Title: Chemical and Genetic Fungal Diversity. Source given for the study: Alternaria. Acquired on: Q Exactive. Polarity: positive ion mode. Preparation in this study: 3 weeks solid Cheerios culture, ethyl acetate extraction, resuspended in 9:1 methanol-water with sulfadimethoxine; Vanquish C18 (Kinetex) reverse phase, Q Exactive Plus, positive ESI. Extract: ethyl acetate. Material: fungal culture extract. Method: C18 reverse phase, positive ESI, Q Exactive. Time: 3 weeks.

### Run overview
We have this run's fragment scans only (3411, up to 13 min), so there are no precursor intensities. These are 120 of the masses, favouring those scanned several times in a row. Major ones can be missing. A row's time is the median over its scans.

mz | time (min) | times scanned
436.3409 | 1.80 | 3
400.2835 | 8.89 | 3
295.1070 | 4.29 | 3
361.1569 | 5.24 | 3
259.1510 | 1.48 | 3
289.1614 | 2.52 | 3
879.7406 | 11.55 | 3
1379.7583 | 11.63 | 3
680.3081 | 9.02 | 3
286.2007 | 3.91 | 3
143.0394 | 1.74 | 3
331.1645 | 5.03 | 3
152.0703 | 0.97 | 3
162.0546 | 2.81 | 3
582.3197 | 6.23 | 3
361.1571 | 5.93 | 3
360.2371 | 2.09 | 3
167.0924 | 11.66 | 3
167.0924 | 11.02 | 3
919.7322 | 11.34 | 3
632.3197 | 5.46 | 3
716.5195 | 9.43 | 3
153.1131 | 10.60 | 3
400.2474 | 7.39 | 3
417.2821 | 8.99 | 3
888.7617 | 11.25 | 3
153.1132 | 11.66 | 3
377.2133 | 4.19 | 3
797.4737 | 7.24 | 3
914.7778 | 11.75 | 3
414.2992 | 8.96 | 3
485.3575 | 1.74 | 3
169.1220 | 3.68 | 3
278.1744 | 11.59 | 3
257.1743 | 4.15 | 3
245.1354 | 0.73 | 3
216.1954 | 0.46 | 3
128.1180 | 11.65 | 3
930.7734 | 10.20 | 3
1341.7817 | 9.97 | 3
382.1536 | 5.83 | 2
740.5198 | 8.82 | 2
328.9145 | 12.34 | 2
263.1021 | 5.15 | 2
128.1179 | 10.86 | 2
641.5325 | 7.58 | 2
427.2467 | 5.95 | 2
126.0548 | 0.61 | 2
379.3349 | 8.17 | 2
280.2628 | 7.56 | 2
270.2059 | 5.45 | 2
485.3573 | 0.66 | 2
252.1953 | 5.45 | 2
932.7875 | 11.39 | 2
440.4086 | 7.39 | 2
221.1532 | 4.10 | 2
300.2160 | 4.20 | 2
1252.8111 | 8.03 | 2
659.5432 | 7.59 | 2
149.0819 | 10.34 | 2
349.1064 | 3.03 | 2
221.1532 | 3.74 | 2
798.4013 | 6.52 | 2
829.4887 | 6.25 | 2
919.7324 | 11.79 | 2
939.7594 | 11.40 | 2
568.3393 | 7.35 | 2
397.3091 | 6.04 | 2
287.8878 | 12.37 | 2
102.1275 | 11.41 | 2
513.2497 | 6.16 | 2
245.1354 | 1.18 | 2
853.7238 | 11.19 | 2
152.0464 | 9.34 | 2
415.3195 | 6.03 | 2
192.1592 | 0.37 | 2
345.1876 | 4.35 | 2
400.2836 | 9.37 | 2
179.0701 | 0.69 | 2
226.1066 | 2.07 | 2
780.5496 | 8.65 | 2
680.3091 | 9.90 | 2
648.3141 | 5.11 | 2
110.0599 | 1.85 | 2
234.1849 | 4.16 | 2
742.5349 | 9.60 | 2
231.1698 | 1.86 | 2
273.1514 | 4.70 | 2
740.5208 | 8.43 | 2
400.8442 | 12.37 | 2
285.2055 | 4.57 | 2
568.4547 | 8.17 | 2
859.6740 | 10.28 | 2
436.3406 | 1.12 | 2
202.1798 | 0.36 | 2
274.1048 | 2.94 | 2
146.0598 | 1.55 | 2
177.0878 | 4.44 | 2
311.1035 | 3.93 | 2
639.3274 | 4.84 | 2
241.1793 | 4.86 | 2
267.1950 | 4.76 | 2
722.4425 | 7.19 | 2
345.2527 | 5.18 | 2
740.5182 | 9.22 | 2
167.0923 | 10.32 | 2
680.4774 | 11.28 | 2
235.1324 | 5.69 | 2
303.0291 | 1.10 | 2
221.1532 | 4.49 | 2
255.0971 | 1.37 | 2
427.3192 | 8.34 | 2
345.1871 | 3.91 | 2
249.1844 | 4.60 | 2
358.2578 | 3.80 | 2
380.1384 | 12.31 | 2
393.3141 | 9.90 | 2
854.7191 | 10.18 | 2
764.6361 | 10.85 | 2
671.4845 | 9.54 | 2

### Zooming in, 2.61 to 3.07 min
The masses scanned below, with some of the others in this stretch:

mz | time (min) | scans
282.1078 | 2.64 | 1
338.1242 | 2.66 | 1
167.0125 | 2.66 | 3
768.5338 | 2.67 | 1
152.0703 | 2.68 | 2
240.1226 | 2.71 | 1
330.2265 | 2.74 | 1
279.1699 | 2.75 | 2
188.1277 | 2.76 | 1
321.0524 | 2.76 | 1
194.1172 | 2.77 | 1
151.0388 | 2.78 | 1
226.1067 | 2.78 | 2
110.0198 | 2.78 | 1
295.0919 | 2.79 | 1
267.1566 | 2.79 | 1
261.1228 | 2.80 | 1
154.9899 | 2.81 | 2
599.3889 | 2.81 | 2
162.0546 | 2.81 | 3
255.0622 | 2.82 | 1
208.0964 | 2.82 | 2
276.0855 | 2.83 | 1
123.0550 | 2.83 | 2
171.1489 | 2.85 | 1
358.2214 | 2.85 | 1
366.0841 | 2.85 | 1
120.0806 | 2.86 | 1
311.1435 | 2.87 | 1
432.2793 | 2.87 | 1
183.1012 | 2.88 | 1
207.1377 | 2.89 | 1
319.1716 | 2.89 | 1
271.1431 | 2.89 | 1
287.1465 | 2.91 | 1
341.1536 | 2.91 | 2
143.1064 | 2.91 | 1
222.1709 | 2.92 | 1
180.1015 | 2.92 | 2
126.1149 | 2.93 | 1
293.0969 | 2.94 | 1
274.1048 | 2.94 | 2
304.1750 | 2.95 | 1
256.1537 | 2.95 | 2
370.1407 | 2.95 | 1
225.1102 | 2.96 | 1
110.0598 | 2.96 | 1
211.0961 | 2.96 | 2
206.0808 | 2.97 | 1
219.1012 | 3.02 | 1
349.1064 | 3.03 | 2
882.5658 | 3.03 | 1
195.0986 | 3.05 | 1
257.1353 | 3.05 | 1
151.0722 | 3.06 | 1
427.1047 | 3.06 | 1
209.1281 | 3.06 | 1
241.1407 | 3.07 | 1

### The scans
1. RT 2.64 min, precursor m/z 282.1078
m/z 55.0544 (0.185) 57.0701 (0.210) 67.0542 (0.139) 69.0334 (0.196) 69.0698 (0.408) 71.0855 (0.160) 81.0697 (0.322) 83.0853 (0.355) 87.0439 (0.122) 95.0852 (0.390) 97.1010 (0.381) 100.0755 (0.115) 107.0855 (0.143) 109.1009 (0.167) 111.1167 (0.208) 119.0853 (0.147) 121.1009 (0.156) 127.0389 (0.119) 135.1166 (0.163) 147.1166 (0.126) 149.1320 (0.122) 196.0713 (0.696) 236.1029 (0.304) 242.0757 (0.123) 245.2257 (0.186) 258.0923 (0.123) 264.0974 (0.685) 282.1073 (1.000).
Best ion formula, uncertain: C12H16N3O5+. Estimated probability 0.72.
Annotated peaks: 55.0544 C4H7+; 57.0701 C4H9+; 67.0542 C5H7+; 69.0334 C4H5O+; 69.0698 C5H9+; 71.0855 C5H11+; 81.0697 C6H9+; 83.0853 C6H11+; 87.0439 C4H7O2+; 95.0852 C7H11+; 97.1010 C7H13+; 100.0755 C5H10NO+; 107.0855 C8H11+; 109.1009 C8H13+; 119.0853 C9H11+; 121.1009 C9H13+; 127.0389 C6H7O3+; 135.1166 C10H15+; 147.1166 C11H15+; 196.0713 C8H10N3O3+; 236.1029 C11H14N3O3+; 242.0757 C9H12N3O5+; 264.0974 C12H14N3O4+; 282.1073 C12H16N3O5+ (precursor)

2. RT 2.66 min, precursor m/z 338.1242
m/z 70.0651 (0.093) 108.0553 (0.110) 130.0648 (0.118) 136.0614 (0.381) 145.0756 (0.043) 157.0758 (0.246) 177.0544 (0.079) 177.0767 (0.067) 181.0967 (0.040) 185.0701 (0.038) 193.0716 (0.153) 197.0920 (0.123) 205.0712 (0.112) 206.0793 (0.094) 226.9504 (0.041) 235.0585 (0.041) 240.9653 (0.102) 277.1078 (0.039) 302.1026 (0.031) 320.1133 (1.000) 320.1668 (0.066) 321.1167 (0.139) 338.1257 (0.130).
C17H16N5O3+; most likely C17H15N5O3 as [M+H]+. No structure assigned. Estimated probability 0.94.
Structure candidates for C17H15N5O3 [M+H]+, most likely first: 0.15 O=C1C(=Cc2cnc[nH]2)N=C(O)C2CC3(O)c4ccccc4NC3N12 (in silico); 0.85 not listed
Annotated peaks: 70.0651 C4H8N+; 108.0553 C5H6N3+; 130.0648 C9H8N+; 136.0614 C5H6N5+; 145.0756 C9H9N2+; 157.0758 C10H9N2+; 177.0544 C10H9O3+; 177.0767 C8H9N4O+; 193.0716 C8H9N4O2+; 205.0712 C9H9N4O2+; 320.1133 C17H14N5O2+; 338.1257 C17H16N5O3+ (precursor)

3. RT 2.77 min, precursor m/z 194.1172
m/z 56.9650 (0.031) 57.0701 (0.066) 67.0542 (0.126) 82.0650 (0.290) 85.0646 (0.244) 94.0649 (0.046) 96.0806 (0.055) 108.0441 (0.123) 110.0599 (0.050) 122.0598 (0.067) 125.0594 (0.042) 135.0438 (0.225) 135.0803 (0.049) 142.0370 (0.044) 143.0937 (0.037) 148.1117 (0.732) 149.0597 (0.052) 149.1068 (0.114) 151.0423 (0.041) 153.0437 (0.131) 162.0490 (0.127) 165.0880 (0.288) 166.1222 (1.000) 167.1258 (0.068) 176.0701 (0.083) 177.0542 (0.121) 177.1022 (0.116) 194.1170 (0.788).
Composition C11H16NO2+; not identified further. Estimated probability 0.99.
Annotated peaks: 57.0701 C4H9+; 67.0542 C5H7+; 82.0650 C5H8N+; 85.0646 C5H9O+; 94.0649 C6H8N+; 96.0806 C6H10N+; 108.0441 C6H6NO+; 110.0599 C6H8NO+; 122.0598 C7H8NO+; 125.0594 C7H9O2+; 135.0438 C8H7O2+; 135.0803 C9H11O+; 148.1117 C10H14N+; 149.0597 C9H9O2+; 166.1222 C10H16NO+; 194.1170 C11H16NO2+ (precursor)

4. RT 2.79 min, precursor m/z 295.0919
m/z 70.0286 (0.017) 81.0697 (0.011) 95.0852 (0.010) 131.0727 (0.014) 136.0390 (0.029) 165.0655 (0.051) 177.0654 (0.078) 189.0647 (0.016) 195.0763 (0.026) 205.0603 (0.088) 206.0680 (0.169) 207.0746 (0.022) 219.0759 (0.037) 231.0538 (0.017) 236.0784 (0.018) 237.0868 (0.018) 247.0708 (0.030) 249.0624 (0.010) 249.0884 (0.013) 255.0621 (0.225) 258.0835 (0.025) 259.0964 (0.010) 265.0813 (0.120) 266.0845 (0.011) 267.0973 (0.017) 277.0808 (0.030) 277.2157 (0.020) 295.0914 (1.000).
Best ion formula, uncertain: C13H15N2O6+. Estimated probability 0.78.
Annotated peaks: 70.0286 C3H4NO+; 81.0697 C6H9+; 95.0852 C7H11+; 136.0390 C7H6NO2+; 165.0655 C8H9N2O2+; 177.0654 C9H9N2O2+; 189.0647 C10H9N2O2+; 195.0763 C9H11N2O3+; 205.0603 C10H9N2O3+; 206.0680 C10H10N2O3+•; 219.0759 C11H11N2O3+; 237.0868 C11H13N2O4+; 247.0708 C12H11N2O4+; 265.0813 C12H13N2O5+; 267.0973 C12H15N2O5+; 277.0808 C13H13N2O5+; 295.0914 C13H15N2O6+ (precursor)

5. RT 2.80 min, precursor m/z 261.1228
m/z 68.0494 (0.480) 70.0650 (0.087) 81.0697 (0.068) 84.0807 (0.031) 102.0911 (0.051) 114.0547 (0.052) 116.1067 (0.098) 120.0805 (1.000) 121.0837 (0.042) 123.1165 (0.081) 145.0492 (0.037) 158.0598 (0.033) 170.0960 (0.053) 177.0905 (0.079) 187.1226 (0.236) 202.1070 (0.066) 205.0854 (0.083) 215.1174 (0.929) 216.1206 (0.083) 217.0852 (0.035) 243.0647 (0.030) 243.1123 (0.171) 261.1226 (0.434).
C14H17N2O3+; most likely C14H16N2O3 as [M+H]+. No structure assigned. Estimated probability 0.95.
Structure candidates for C14H16N2O3 [M+H]+, most likely first: 0.16 cyclo(-L-Phe-D-6-Hyp), O=C1C(Cc2ccccc2)N=C(O)C2(O)CCCN12; 0.06 cyclo(Phe-4-Hyp), O=C1C(Cc2ccccc2)N=C(O)C2CC(O)CN12; 0.05 O=C(O)C(Cc1ccccc1)NC(=O)C1CC=CN1 (in silico); 0.05 3S-hydroxylcyclo(S-Pro-S-Phe), O=C1NC(Cc2ccccc2)C(=O)N2C(O)CCC12; 0.68 not listed
Annotated peaks: 68.0494 C4H6N+; 70.0650 C4H8N+; 81.0697 C6H9+; 102.0911 C5H12NO+; 114.0547 C5H8NO2+; 120.0805 C8H10N+; 170.0960 C12H12N+; 177.0905 C11H13O2+; 187.1226 C12H15N2+; 205.0854 C12H13O3+; 215.1174 C13H15N2O+; 243.1123 C14H15N2O2+; 261.1226 C14H17N2O3+ (precursor)

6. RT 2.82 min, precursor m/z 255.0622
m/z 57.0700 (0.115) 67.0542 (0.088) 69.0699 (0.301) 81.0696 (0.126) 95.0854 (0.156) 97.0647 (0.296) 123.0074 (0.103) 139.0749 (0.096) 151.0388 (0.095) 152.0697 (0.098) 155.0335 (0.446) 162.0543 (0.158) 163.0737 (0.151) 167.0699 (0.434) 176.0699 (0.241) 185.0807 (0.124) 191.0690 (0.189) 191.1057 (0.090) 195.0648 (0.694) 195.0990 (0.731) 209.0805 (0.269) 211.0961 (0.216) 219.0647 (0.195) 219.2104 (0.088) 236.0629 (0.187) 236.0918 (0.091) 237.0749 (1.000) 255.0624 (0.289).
Best ion formula, uncertain: C13H12NaO4+. Another ion of the same compound would help confirm this.

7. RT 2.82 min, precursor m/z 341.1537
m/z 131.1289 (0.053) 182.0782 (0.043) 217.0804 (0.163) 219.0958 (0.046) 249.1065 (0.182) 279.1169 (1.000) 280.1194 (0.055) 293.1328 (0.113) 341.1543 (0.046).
Best ion formula, uncertain: C11H22N6NaO5+. Estimated probability 0.69.
Structure candidates for C11H22N6O5 [M+Na]+, most likely first: 0.06 COCN(CO)c1nc(NCO)nc(N(COC)COC)n1; 0.04 COCN(CO)c1nc(N(C)CO)nc(N(CO)COC)n1 (in silico); 0.03 COCNc1nc(N(CO)COC)nc(N(CO)COC)n1; 0.87 not listed
Annotated peaks: 131.1289 C5H15N4+; 182.0782 C7H13NNaO3+; 217.0804 C6H11N5O4+•; 219.0958 C7H12N6NaO+; 249.1065 C8H14N6NaO2+; 279.1169 C9H16N6NaO3+; 293.1328 C10H18N6NaO3+; 341.1543 C11H22N6NaO5+ (precursor)

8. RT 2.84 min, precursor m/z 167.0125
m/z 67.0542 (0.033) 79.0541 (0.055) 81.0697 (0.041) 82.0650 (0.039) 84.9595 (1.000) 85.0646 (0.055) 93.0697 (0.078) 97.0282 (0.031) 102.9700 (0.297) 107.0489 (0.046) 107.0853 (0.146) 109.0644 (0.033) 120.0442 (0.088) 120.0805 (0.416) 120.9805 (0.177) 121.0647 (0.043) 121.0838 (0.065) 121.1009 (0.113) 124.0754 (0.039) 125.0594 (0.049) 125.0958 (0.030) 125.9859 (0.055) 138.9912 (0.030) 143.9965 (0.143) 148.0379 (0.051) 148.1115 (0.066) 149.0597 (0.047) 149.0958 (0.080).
Reads as calcium adduct ion (CaC5H7N2O2+). A better scan would help confirm this. Estimated probability 0.84.

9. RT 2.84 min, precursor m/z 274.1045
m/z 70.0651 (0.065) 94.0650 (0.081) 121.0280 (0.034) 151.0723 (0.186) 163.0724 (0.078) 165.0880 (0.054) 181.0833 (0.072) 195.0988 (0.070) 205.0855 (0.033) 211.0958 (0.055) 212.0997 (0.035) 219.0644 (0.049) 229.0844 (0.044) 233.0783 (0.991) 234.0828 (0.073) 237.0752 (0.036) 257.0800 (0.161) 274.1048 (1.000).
Best ion formula, uncertain: C13H17NNaO4+. Estimated probability 0.51.
Annotated peaks: 70.0651 C4H8N+; 94.0650 C6H8N+; 151.0723 C7H12NaO2+; 163.0724 C8H12NaO2+; 165.0880 C8H14NaO2+; 181.0833 C8H14NaO3+; 211.0958 C11H15O4+; 219.0644 C12H11O4+; 233.0783 C11H14NaO4+; 274.1048 C13H17NNaO4+ (precursor)

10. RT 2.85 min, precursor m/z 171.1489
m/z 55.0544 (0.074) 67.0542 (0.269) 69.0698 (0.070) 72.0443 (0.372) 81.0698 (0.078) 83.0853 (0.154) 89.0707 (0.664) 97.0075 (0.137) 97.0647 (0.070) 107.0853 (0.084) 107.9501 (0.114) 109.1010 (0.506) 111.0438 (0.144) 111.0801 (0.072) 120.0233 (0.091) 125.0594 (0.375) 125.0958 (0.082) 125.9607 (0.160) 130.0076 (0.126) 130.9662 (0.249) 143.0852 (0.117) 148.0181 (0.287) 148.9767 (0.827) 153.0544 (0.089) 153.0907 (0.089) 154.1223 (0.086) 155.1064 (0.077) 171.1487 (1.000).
C9H19N2O+; most likely C9H18N2O as [M+H]+. No structure assigned.

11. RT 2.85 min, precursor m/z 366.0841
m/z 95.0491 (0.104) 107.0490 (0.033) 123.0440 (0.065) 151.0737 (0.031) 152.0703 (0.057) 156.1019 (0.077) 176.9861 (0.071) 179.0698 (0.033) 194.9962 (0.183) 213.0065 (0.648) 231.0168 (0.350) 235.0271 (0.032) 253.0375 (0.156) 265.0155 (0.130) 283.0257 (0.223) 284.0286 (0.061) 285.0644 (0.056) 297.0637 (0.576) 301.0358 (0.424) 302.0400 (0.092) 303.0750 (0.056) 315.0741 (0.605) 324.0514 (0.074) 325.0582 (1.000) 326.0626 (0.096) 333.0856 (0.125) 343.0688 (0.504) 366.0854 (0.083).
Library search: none. Formula: undetermined. Fragments with one fitting formula: 156.1019 C8H14NO2+, 152.0703 C8H10NO2+, 123.0440 C7H7O2+, 95.0491 C6H7O+.

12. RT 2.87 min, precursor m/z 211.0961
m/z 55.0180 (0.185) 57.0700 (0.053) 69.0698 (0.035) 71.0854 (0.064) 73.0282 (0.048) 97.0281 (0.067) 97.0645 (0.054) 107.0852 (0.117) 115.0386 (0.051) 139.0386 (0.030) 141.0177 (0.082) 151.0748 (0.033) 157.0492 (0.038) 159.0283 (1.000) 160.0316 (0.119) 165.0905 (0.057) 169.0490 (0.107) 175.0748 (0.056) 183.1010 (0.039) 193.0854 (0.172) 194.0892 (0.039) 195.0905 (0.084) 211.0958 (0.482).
C11H15O4+; most likely C11H14O4 as [M+H]+. No structure assigned. Some main peaks are unassigned, so the spectrum may be mixed.

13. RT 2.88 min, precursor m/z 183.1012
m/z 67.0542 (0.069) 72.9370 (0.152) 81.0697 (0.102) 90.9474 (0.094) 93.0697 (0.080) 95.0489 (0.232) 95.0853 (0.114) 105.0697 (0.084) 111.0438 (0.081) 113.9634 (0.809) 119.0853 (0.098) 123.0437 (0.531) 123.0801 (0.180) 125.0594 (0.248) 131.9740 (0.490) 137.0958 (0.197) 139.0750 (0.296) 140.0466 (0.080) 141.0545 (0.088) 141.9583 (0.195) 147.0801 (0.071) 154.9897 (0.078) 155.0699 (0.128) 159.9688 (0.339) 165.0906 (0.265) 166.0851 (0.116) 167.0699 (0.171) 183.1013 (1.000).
C10H15O3+; most likely C10H14O3 as [M+H]+. No structure assigned. Estimated probability 0.79.
Annotated peaks: 67.0542 C5H7+; 81.0697 C6H9+; 93.0697 C7H9+; 95.0489 C6H7O+; 95.0853 C7H11+; 105.0697 C8H9+; 111.0438 C6H7O2+; 119.0853 C9H11+; 123.0437 C7H7O2+; 123.0801 C8H11O+; 125.0594 C7H9O2+; 137.0958 C9H13O+; 139.0750 C8H11O2+; 141.0545 C7H9O3+; 147.0801 C10H11O+; 155.0699 C8H11O3+; 165.0906 C10H13O2+; 167.0699 C9H11O3+; 183.1013 C10H15O3+ (precursor)

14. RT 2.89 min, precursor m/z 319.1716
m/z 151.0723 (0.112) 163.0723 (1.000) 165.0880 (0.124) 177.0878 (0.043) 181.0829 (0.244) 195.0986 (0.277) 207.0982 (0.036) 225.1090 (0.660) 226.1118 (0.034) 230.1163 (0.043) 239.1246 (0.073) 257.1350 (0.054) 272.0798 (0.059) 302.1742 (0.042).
Tentatively COCN(CO)c1nc(NCO)nc(N(COC)COC)n1 or a related isomer (C11H22N6O5, [M+H]+). Estimated probability 0.52.
Structure candidates for C11H22N6O5 [M+H]+, most likely first: 0.30 COCN(CO)c1nc(NCO)nc(N(COC)COC)n1; 0.24 COCNc1nc(N(CO)COC)nc(N(CO)COC)n1; 0.46 not listed
Annotated peaks: 163.0723 C6H7N6+; 165.0880 C6H9N6+; 225.1090 C8H13N6O2+; 239.1246 C9H15N6O2+; 257.1350 C9H17N6O3+

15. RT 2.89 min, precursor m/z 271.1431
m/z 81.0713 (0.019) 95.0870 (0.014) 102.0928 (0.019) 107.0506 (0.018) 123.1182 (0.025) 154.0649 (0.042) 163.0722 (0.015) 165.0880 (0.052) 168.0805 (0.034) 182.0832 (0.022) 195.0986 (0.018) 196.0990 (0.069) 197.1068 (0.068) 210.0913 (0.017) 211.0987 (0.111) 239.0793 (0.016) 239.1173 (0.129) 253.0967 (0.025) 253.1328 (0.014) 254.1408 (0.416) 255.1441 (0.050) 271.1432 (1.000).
C16H19N2O2+; most likely C16H18N2O2 as [M+H]+. No structure assigned. Estimated probability 0.92.
Annotated peaks: 154.0649 C11H8N+; 168.0805 C12H10N+; 196.0990 C13H12N2+•; 197.1068 C13H13N2+; 210.0913 C14H12NO+; 211.0987 C14H13NO+•; 239.1173 C15H15N2O+; 254.1408 C16H18N2O+•; 271.1432 C16H19N2O2+ (precursor)

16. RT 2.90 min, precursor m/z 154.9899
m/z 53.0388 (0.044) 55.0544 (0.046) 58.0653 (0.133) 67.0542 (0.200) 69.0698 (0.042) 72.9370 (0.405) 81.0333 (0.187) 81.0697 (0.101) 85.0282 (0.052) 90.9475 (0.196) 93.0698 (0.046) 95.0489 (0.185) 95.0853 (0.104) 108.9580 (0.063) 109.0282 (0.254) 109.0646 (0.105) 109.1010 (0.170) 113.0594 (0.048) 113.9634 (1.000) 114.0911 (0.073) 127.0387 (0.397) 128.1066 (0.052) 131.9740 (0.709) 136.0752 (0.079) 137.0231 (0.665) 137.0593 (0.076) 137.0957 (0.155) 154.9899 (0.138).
Reads as iron adduct ion (FeC4H7N2O+). Estimated probability 0.93.

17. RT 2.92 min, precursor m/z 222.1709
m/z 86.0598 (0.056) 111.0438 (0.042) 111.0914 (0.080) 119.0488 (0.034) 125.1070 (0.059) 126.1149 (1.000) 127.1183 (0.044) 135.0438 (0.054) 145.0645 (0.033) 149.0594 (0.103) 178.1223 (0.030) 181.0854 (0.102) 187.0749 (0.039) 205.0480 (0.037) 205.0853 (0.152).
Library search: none. Formula: undetermined. Fragments with one fitting formula: 125.1070 C7H13N2+, 111.0914 C6H11N2+.

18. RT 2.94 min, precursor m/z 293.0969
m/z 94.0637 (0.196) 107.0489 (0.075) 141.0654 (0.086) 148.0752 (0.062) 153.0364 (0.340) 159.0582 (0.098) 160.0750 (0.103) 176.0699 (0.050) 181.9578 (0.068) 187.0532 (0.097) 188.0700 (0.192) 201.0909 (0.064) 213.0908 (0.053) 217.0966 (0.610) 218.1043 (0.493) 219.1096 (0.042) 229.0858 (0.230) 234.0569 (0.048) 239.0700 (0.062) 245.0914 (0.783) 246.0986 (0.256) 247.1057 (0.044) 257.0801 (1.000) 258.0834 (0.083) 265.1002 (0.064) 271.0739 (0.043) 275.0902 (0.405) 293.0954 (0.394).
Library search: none. Formula: undetermined. Fragments with one fitting formula: 141.0654 C6H9N2O2+, 107.0489 C7H7O+.

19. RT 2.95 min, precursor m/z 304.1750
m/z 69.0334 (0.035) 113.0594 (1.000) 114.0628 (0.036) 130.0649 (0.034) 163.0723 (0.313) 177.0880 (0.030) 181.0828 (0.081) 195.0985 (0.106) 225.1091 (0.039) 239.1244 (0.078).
Tentatively C=C(C)C(=O)OCCOCCOCCOC(=O)C(=C)C (C14H22O6, [M+NH4]+). Estimated probability 0.59.
Structure candidates for C14H22O6 [M+NH4]+, most likely first: 0.59 C=C(C)C(=O)OCCOCCOCCOC(=O)C(=C)C; 0.03 C=C(C)C(=O)OCCOC(C)OCCOC(=O)C(=C)C; 0.38 not listed
Annotated peaks: 113.0594 C6H9O2+

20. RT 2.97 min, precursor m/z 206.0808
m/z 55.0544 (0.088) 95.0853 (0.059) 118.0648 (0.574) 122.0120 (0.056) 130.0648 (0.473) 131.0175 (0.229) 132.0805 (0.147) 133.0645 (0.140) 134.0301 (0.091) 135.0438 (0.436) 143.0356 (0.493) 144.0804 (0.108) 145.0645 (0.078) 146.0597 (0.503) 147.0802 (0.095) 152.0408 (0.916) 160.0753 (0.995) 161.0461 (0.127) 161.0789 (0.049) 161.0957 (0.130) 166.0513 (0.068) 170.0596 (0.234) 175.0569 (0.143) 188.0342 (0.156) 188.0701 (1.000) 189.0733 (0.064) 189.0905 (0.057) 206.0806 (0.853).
Tentatively Indolelactic acid, O=C(O)C(O)Cc1c[nH]c2ccccc12 or a related isomer (C11H11NO3, [M+H]+). Estimated probability 0.69.
Structure candidates for C11H11NO3 [M+H]+, most likely first: 0.33 Indolelactic acid, O=C(O)C(O)Cc1c[nH]c2ccccc12; 0.67 not listed
Annotated peaks: 55.0544 C4H7+; 118.0648 C8H8N+; 130.0648 C9H8N+; 132.0805 C9H10N+; 133.0645 C9H9O+; 135.0438 C8H7O2+; 143.0356 C9H5NO+•; 144.0804 C10H10N+; 145.0645 C10H9O+; 146.0597 C9H8NO+; 147.0802 C10H11O+; 160.0753 C10H10NO+; 161.0461 C9H7NO2+•; 170.0596 C11H8NO+; 188.0701 C11H10NO2+; 206.0806 C11H12NO3+ (precursor)

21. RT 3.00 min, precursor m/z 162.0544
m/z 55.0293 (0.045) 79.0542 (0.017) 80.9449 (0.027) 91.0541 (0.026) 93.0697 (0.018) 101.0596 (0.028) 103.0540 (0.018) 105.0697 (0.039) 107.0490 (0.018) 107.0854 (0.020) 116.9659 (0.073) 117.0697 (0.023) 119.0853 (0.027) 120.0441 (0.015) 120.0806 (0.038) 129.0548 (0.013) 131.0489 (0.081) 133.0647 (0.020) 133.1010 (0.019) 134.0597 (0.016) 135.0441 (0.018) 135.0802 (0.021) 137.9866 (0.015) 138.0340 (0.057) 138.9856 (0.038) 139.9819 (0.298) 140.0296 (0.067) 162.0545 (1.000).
Best ion formula, uncertain: C9H8NO2+.

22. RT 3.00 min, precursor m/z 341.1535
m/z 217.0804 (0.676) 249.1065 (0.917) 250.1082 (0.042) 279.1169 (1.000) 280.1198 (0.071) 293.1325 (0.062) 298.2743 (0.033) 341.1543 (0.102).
Elutes with scan 14, and the two masses fit one molecule, C11H22N6O5, as [M+H]+ there and [M+Na]+ here. That would make the ion C11H22N6NaO5+.
Structure candidates for C11H22N6O5 [M+Na]+, most likely first: 0.20 COCNc1nc(N(CO)COC)nc(N(CO)COC)n1; 0.17 COCN(CO)c1nc(NCO)nc(N(COC)COC)n1; 0.63 not listed
Annotated peaks: 217.0804 C6H11N5O4+•; 249.1065 C8H14N6NaO2+; 279.1169 C9H16N6NaO3+; 293.1325 C10H18N6NaO3+; 341.1543 C11H22N6NaO5+ (precursor)

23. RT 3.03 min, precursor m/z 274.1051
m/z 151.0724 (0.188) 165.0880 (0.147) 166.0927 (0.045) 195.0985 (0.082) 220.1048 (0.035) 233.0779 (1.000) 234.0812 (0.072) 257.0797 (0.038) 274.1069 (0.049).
Best ion formula, uncertain: C13H17NNaO4+. Estimated probability 0.51.
Annotated peaks: 151.0724 C7H12NaO2+; 165.0880 C8H14NaO2+; 233.0779 C11H14NaO4+; 274.1069 C13H17NNaO4+ (precursor)

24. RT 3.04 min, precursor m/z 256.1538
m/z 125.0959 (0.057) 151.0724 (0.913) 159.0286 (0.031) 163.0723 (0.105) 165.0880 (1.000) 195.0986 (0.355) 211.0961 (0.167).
C13H22NO4+; most likely C13H18O4 as [M+NH4]+. No structure assigned. Some main peaks are unassigned, so the spectrum may be mixed.

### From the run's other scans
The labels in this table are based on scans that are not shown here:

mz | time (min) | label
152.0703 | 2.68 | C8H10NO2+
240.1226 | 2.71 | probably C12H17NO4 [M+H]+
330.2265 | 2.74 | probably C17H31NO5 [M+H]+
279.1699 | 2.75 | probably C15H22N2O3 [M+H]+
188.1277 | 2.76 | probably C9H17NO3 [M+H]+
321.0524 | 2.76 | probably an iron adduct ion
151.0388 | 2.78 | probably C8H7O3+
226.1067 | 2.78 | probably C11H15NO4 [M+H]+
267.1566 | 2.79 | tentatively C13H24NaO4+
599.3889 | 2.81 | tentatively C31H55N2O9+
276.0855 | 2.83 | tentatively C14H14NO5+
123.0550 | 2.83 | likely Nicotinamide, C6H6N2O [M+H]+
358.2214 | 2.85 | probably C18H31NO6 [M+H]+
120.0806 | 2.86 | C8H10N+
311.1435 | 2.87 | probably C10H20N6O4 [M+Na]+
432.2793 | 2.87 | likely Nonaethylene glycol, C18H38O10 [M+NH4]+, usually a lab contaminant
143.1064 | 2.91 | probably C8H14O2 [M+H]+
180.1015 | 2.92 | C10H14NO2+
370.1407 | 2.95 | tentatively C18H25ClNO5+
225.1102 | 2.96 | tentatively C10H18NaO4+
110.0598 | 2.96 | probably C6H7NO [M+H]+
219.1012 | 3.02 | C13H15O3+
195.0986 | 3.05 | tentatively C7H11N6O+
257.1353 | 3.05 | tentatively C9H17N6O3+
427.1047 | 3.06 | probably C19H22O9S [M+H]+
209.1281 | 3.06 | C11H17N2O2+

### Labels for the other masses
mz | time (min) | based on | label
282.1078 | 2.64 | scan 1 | tentatively C12H16N3O5+
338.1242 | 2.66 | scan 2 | probably C17H15N5O3 [M+H]+
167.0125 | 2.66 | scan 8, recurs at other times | probably a calcium adduct ion (perhaps background, or a peak's tail)
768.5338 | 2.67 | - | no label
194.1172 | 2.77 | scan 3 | C11H16NO2+
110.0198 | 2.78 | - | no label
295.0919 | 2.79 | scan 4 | tentatively C13H15N2O6+
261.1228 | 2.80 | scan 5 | probably C14H16N2O3 [M+H]+
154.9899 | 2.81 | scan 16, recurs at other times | probably an iron adduct ion (perhaps background, or a peak's tail)
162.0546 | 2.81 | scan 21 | tentatively C9H8NO2+
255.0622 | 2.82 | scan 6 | tentatively C13H12NaO4+
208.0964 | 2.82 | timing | probably [M+H-H2O]+ of the molecule that gives 226.1067 (C11H15NO4)
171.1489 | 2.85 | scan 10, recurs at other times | probably C9H18N2O [M+H]+ (perhaps background, or a peak's tail)
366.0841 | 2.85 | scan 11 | no label
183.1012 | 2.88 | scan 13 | probably C10H14O3 [M+H]+
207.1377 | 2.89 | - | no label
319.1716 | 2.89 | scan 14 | tentatively COCN(CO)c1nc(NCO)nc(N(COC)COC)n1 or an isomer, C11H22N6O5 [M+H]+, usually a lab contaminant
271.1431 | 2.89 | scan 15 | probably C16H18N2O2 [M+H]+
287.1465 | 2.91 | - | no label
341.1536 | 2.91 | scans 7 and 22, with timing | probably [M+Na]+ of the molecule that gives 319.1716 (tentatively COCN(CO)c1nc(NCO)nc(N(COC)COC)n1 or an isomer), usually a lab contaminant
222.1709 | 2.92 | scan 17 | no label
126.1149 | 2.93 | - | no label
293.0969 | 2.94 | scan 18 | no label
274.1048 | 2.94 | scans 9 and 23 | tentatively C13H17NNaO4+
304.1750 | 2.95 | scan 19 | tentatively C=C(C)C(=O)OCCOCCOCCOC(=O)C(=C)C, C14H22O6 [M+NH4]+, usually a lab contaminant
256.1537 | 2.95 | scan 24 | probably C13H18O4 [M+NH4]+ (the spectrum may be mixed)
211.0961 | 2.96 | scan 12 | probably C11H14O4 [M+H]+ (the spectrum may be mixed)
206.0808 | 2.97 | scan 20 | tentatively Indolelactic acid or an isomer, C11H11NO3 [M+H]+
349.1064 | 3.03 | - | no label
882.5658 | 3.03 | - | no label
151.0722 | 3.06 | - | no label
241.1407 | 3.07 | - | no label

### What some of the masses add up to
- At 2.78 min, 2 masses probably come from one molecule, C11H15NO4: 226.1067 [M+H]+ and 208.0964 [M+H-H2O]+.
- At 2.89 min, 2 masses probably come from one molecule, tentatively COCN(CO)c1nc(NCO)nc(N(COC)COC)n1 or an isomer (C11H22N6O5), usually a lab contaminant: 319.1716 [M+H]+ and 341.1536 [M+Na]+.